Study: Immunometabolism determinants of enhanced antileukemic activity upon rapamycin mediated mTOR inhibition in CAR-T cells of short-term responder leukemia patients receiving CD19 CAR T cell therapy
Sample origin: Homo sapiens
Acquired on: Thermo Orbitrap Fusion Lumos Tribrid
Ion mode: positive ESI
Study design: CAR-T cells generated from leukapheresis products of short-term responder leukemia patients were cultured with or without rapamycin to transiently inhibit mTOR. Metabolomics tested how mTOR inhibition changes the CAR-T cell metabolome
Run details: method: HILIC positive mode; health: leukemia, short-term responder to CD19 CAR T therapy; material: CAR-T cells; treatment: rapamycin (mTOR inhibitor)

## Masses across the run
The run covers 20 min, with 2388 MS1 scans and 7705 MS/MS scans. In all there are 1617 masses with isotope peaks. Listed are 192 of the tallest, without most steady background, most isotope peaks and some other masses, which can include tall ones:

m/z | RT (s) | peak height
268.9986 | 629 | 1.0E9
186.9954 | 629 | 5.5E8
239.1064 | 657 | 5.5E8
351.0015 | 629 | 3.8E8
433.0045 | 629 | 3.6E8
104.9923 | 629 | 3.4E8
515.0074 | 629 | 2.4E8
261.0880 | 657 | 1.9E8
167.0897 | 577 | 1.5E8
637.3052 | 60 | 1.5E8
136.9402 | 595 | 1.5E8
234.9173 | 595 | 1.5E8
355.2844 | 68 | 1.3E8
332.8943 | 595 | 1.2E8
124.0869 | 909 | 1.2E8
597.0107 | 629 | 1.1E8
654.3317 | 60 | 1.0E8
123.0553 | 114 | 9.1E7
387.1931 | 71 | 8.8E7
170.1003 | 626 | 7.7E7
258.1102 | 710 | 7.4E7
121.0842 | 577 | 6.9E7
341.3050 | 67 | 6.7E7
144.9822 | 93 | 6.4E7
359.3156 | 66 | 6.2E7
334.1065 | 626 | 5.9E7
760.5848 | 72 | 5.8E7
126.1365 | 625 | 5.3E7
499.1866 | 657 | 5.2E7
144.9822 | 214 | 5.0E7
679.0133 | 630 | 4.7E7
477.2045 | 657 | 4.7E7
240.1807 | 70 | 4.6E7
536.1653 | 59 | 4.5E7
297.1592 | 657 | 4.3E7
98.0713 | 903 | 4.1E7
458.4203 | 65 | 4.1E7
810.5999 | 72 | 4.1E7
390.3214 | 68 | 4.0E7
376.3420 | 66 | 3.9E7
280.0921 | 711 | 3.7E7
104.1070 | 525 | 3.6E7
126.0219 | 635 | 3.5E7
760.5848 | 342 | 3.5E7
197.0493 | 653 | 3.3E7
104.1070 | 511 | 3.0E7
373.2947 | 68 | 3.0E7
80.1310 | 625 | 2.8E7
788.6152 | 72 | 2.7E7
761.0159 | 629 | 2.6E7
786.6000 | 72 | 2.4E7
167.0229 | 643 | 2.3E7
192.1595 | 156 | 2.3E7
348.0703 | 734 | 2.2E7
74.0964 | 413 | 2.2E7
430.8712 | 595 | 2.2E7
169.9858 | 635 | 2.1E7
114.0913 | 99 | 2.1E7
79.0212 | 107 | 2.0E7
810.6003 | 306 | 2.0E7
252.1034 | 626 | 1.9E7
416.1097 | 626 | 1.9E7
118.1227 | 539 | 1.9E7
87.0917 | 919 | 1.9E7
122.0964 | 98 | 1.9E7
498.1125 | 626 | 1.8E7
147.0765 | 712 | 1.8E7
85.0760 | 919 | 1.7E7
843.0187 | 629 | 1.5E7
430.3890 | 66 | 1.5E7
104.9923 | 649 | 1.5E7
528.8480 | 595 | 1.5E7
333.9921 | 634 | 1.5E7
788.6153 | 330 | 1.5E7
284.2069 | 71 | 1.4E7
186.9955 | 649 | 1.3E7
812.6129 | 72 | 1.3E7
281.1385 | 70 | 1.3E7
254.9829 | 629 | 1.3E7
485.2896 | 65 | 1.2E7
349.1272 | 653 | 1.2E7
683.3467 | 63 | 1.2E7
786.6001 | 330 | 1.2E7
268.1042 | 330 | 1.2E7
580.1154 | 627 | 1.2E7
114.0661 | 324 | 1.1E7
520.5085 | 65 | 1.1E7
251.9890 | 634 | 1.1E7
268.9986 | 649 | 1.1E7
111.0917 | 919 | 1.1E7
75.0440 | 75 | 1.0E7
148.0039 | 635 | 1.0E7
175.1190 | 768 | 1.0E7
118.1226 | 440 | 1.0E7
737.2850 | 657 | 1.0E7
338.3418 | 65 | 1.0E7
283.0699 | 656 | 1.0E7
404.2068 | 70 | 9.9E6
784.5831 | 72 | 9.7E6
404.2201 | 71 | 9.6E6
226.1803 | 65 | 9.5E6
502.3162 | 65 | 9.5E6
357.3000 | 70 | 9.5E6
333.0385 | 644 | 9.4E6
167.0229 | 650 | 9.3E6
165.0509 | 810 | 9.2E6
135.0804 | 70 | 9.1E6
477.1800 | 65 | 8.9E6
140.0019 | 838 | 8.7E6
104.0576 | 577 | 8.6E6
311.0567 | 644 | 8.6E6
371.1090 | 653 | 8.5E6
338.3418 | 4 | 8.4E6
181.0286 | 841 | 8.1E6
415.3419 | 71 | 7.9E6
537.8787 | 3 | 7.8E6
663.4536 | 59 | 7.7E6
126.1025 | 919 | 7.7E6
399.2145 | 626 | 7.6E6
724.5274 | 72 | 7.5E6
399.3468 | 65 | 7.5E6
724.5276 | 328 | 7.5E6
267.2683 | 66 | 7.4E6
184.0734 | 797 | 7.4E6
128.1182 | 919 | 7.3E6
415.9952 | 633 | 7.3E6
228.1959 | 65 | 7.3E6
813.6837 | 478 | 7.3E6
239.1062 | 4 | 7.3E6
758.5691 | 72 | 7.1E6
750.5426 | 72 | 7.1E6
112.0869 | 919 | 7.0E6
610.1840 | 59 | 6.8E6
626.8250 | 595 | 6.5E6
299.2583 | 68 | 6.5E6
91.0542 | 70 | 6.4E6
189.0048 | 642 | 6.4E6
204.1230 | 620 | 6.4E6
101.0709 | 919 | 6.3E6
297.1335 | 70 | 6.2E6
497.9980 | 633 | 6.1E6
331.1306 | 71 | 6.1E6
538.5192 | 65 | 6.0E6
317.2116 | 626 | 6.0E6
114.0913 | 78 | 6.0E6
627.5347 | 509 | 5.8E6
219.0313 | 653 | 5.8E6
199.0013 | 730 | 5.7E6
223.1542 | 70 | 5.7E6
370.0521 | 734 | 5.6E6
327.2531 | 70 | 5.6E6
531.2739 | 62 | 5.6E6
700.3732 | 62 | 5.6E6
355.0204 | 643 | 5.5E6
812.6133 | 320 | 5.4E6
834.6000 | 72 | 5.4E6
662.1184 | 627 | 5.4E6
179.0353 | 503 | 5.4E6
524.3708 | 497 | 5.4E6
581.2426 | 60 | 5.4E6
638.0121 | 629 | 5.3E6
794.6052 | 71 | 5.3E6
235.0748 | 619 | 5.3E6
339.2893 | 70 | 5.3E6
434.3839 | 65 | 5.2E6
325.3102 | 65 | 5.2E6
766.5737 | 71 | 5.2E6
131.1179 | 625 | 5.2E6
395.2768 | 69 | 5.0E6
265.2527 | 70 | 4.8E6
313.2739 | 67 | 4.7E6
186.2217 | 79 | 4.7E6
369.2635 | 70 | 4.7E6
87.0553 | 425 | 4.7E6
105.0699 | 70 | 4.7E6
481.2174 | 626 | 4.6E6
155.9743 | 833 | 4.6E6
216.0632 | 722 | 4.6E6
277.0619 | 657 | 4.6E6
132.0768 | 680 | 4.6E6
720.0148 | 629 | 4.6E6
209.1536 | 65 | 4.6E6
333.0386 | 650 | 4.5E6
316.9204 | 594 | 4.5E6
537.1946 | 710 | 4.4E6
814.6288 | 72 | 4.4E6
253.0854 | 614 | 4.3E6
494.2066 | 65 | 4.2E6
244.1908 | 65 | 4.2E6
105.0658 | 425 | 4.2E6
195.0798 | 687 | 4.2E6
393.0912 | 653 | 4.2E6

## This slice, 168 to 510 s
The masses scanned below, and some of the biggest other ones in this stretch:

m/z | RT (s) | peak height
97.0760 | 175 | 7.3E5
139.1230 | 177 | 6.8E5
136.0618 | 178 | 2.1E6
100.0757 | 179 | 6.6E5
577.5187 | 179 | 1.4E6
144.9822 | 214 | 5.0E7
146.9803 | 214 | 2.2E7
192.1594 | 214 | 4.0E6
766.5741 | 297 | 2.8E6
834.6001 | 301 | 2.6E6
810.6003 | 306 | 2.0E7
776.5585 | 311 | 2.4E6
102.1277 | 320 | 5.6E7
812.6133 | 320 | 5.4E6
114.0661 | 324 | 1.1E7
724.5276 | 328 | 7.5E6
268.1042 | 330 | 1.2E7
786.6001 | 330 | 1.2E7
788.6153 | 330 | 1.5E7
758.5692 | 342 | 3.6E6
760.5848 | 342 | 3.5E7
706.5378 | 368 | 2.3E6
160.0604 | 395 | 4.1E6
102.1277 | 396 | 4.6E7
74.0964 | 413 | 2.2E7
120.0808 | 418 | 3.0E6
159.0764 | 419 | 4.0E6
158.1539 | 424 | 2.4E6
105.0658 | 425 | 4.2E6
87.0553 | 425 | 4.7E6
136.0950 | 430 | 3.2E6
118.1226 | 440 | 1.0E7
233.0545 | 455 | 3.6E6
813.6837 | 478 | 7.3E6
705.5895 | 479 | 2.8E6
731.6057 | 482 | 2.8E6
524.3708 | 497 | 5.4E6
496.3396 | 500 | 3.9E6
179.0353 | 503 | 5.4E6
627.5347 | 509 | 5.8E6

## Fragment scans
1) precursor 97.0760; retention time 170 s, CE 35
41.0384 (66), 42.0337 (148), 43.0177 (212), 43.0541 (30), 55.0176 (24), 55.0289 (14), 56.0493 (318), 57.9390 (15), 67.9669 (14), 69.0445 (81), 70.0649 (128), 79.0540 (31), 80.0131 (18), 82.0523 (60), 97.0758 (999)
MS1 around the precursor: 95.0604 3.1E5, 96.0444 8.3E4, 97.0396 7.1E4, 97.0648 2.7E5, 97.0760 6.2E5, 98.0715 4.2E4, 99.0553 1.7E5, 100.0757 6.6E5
The ion is C5H9N2+. (p = 1.00).
Peak formulas, by exact mass:
  97.0758 = C5H9N2+ precursor
  70.0649 = C4H8N+
  69.0445 = C3H5N2+
  56.0493 = C3H6N+
  55.0289 = C2H3N2+
  43.0541 = C3H7+
  42.0337 = C2H4N+
  41.0384 = C3H5+

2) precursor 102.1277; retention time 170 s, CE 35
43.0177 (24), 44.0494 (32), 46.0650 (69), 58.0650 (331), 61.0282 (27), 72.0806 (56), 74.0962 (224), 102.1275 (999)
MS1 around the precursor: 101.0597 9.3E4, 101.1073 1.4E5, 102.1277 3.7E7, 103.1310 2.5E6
The ion is C6H16N+. (p = 1.00).
Peak formulas, by exact mass:
  102.1275 = C6H16N+ precursor
  74.0962 = C4H12N+
  72.0806 = C4H10N+
  58.0650 = C3H8N+
  46.0650 = C2H8N+
  44.0494 = C2H6N+

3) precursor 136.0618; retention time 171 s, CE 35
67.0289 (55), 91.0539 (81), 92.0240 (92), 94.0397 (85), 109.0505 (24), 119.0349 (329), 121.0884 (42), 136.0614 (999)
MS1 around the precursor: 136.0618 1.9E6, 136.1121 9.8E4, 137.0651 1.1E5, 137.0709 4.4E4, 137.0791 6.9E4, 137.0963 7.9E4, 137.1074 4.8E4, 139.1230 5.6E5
The ion is C5H6N5+. (p = 1.00).
Peak formulas, by exact mass:
  136.0614 = C5H6N5+ precursor
  119.0349 = C5H3N4+
  109.0505 = C4H5N4+
  94.0397 = C4H4N3+
  92.0240 = C4H2N3+
  67.0289 = C3H3N2+

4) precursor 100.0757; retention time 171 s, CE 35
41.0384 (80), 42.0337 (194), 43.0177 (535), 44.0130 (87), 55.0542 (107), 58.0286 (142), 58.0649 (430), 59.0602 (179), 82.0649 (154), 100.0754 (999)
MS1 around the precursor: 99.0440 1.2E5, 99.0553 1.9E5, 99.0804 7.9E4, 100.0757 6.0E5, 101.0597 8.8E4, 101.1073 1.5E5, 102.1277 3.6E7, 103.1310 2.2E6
The ion is C5H10NO+. (p = 1.00).
Peak formulas, by exact mass:
  100.0754 = C5H10NO+ precursor
  82.0649 = C5H8N+
  58.0649 = C3H8N+
  58.0286 = C2H4NO+
  55.0542 = C4H7+
  44.0130 = CH2NO+
  43.0177 = C2H3O+
  42.0337 = C2H4N+
  41.0384 = C3H5+

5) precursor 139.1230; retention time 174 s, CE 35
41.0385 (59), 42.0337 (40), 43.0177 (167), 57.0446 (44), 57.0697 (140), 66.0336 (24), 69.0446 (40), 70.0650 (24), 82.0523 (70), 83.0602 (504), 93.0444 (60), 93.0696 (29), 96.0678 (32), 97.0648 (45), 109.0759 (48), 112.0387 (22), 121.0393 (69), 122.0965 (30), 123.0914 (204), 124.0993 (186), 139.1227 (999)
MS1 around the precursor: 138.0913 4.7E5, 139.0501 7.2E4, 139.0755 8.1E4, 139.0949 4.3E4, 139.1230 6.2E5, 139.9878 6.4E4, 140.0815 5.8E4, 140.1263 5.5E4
The ion is C8H15N2+. (p = 0.99).
Peak formulas, by exact mass:
  139.1227 = C8H15N2+ precursor
  123.0914 = C7H11N2+
  122.0965 = C8H12N+
  109.0759 = C6H9N2+
  93.0696 = C7H9+
  83.0602 = C4H7N2+
  70.0650 = C4H8N+
  69.0446 = C3H5N2+
  66.0336 = C4H4N+
  57.0697 = C4H9+
  57.0446 = C2H5N2+
  42.0337 = C2H4N+
  41.0385 = C3H5+

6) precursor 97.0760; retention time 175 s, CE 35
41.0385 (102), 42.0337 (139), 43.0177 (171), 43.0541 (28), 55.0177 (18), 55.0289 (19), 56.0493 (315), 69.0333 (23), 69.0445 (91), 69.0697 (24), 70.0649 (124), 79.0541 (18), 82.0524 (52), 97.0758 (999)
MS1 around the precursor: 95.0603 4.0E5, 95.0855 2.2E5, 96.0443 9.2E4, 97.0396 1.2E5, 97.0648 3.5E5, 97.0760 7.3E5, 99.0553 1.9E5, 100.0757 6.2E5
The ion is C5H9N2+. (p = 1.00).
Peak formulas, by exact mass:
  97.0758 = C5H9N2+ precursor
  70.0649 = C4H8N+
  69.0445 = C3H5N2+
  56.0493 = C3H6N+
  55.0289 = C2H3N2+
  43.0541 = C3H7+
  42.0337 = C2H4N+
  41.0385 = C3H5+

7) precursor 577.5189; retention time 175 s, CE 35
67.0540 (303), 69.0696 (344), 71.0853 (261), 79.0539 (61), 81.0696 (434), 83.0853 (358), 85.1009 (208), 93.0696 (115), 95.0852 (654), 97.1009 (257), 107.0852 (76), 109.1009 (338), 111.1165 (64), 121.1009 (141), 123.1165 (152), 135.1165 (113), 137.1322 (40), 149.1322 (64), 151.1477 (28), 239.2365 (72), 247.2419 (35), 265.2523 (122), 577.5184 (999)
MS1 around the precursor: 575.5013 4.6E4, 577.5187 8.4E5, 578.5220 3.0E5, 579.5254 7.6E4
Tentative composition C37H69O4+.
Peak formulas, by exact mass:
  577.5184 = C37H69O4+ precursor
  265.2523 = C18H33O+
  247.2419 = C18H31+
  239.2365 = C16H31O+
  151.1477 = C11H19+
  149.1322 = C11H17+
  137.1322 = C10H17+
  135.1165 = C10H15+
  123.1165 = C9H15+
  121.1009 = C9H13+
  111.1165 = C8H15+
  109.1009 = C8H13+
  107.0852 = C8H11+
  97.1009 = C7H13+
  95.0852 = C7H11+
  93.0696 = C7H9+
  85.1009 = C6H13+
  83.0853 = C6H11+
  81.0696 = C6H9+
  79.0539 = C6H7+
  71.0853 = C5H11+
  69.0696 = C5H9+
  67.0540 = C5H7+

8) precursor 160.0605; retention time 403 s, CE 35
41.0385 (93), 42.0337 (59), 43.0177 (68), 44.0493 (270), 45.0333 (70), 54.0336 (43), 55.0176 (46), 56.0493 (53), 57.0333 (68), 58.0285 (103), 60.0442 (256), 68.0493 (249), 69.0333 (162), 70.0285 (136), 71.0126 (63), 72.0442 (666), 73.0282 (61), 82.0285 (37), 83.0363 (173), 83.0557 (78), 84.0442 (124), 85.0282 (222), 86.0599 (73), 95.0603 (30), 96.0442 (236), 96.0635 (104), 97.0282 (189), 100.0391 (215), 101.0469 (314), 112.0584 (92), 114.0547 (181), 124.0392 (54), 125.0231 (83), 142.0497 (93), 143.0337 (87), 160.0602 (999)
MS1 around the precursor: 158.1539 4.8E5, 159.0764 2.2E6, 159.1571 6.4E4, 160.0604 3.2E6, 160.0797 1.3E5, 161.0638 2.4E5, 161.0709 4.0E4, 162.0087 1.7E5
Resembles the [M+H-H2O]+ spectrum of 2-amino-3,4,5,6-tetrahydroxyhexanal (NC(C=O)C(O)C(O)C(O)CO, m/z 162.0761); the precursor differs by -H2. That gives C6H10NO4+. The scaffold is a hypothesis.
Peak formulas, by exact mass:
  160.0602 = C6H10NO4+ precursor
  143.0337 = C6H7O4+
  142.0497 = C6H8NO3+
  125.0231 = C6H5O3+
  124.0392 = C6H6NO2+
  114.0547 = C5H8NO2+
  100.0391 = C4H6NO2+
  97.0282 = C5H5O2+
  96.0442 = C5H6NO+
  86.0599 = C4H8NO+
  85.0282 = C4H5O2+
  84.0442 = C4H6NO+
  82.0285 = C4H4NO+
  73.0282 = C3H5O2+
  72.0442 = C3H6NO+
  71.0126 = C3H3O2+
  70.0285 = C3H4NO+
  69.0333 = C4H5O+
  68.0493 = C4H6N+
  60.0442 = C2H6NO+
  58.0285 = C2H4NO+
  57.0333 = C3H5O+
  56.0493 = C3H6N+
  55.0176 = C3H3O+
  54.0336 = C3H4N+
  45.0333 = C2H5O+
  44.0493 = C2H6N+
  43.0177 = C2H3O+
  42.0337 = C2H4N+
  41.0385 = C3H5+

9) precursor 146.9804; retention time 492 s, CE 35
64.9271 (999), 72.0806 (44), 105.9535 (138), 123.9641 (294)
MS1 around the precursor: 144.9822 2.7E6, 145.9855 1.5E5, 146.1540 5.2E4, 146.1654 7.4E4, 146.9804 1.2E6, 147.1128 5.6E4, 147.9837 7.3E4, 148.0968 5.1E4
Likely inorganic or metal-containing ion. (p = 0.80)

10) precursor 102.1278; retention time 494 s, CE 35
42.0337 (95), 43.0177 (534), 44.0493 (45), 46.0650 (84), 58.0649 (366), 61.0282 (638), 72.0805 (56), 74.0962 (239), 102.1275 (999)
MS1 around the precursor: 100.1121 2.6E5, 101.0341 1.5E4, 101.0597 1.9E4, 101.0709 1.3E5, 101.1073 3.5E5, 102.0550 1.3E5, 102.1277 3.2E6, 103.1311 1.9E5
The ion is C6H16N+.

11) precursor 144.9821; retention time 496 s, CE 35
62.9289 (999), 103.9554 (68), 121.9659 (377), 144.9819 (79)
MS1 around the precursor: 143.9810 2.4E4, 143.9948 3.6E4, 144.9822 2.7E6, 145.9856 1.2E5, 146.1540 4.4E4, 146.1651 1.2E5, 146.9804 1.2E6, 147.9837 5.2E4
Likely inorganic or metal-containing ion. (p = 0.80)

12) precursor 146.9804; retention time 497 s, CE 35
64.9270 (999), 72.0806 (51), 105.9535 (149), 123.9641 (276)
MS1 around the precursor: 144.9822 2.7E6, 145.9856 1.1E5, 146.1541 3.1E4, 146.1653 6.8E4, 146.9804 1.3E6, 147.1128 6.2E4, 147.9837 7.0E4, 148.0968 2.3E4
Likely inorganic or metal-containing ion. (p = 0.80)

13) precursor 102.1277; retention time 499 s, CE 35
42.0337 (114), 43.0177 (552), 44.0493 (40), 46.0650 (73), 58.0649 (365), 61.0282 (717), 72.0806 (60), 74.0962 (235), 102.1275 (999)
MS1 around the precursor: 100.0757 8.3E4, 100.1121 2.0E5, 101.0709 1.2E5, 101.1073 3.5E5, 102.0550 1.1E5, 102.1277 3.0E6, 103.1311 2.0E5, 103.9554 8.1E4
The ion is C6H16N+.

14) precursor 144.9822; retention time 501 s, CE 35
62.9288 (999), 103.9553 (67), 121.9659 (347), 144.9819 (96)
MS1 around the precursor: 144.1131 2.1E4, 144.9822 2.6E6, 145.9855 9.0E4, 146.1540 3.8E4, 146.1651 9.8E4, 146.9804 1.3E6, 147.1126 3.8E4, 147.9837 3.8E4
Likely inorganic or metal-containing ion. (p = 0.80)

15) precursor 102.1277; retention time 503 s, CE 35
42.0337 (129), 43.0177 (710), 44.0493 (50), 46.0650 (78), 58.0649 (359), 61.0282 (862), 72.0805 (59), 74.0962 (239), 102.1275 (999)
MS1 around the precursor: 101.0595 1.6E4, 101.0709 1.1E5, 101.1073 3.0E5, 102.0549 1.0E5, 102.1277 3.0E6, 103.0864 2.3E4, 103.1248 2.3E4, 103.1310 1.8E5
The ion is C6H16N+.

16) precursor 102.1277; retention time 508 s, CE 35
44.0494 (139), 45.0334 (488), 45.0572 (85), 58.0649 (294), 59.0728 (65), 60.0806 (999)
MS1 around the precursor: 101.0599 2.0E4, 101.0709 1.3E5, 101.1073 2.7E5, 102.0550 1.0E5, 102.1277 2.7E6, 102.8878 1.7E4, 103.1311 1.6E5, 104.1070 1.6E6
The ion is C6H16N+. (p = 1.00).
Peak formulas, by exact mass:
  60.0806 = C3H10N+
  58.0649 = C3H8N+
  44.0494 = C2H6N+

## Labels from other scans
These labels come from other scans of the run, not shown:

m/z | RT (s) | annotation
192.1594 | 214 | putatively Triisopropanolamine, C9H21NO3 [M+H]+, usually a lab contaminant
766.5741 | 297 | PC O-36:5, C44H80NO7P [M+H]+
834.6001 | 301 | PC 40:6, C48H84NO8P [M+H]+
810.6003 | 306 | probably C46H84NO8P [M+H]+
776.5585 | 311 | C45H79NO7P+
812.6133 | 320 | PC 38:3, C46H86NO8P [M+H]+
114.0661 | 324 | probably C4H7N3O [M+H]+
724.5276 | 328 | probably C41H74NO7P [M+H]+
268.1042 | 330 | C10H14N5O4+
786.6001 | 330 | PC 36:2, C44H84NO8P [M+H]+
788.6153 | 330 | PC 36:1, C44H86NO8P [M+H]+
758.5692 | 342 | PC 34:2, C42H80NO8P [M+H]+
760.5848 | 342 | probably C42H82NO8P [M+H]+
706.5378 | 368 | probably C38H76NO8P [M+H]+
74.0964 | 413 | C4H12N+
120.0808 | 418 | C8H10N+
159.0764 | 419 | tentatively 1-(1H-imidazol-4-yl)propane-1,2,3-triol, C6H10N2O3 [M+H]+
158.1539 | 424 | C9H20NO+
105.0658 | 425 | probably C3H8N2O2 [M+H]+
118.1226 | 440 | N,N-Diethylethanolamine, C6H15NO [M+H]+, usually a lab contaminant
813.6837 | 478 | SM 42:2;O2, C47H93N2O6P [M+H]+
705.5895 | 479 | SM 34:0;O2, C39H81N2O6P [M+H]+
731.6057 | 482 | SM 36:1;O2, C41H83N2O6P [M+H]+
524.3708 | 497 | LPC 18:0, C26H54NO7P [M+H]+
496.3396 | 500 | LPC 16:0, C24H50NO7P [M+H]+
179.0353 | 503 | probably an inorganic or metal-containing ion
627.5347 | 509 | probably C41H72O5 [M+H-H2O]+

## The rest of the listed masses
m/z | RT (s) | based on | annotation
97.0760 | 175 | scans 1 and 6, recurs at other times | C5H9N2+ (perhaps background, or a peak's tail)
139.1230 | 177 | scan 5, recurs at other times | C8H15N2+ (perhaps background, or a peak's tail)
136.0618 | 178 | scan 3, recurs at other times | C5H6N5+ (perhaps background, or a peak's tail)
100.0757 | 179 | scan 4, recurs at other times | C5H10NO+ (perhaps background, or a peak's tail)
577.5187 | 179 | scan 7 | tentatively C37H69O4+
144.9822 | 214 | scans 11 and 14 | probably an inorganic or metal-containing ion
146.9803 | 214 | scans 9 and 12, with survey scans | probably an isotope peak of 144.9822
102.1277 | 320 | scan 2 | C6H16N+
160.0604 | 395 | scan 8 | C6H10NO4+
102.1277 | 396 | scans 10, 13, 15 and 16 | probably C6H16N+
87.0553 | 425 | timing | probably [M+H-H2O]+ of the molecule that gives 105.0658 (C3H8N2O2)
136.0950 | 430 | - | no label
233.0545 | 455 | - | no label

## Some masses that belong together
- At 425 s, 2 masses probably come from one molecule, C3H8N2O2: 105.0658 [M+H]+ and 87.0553 [M+H-H2O]+.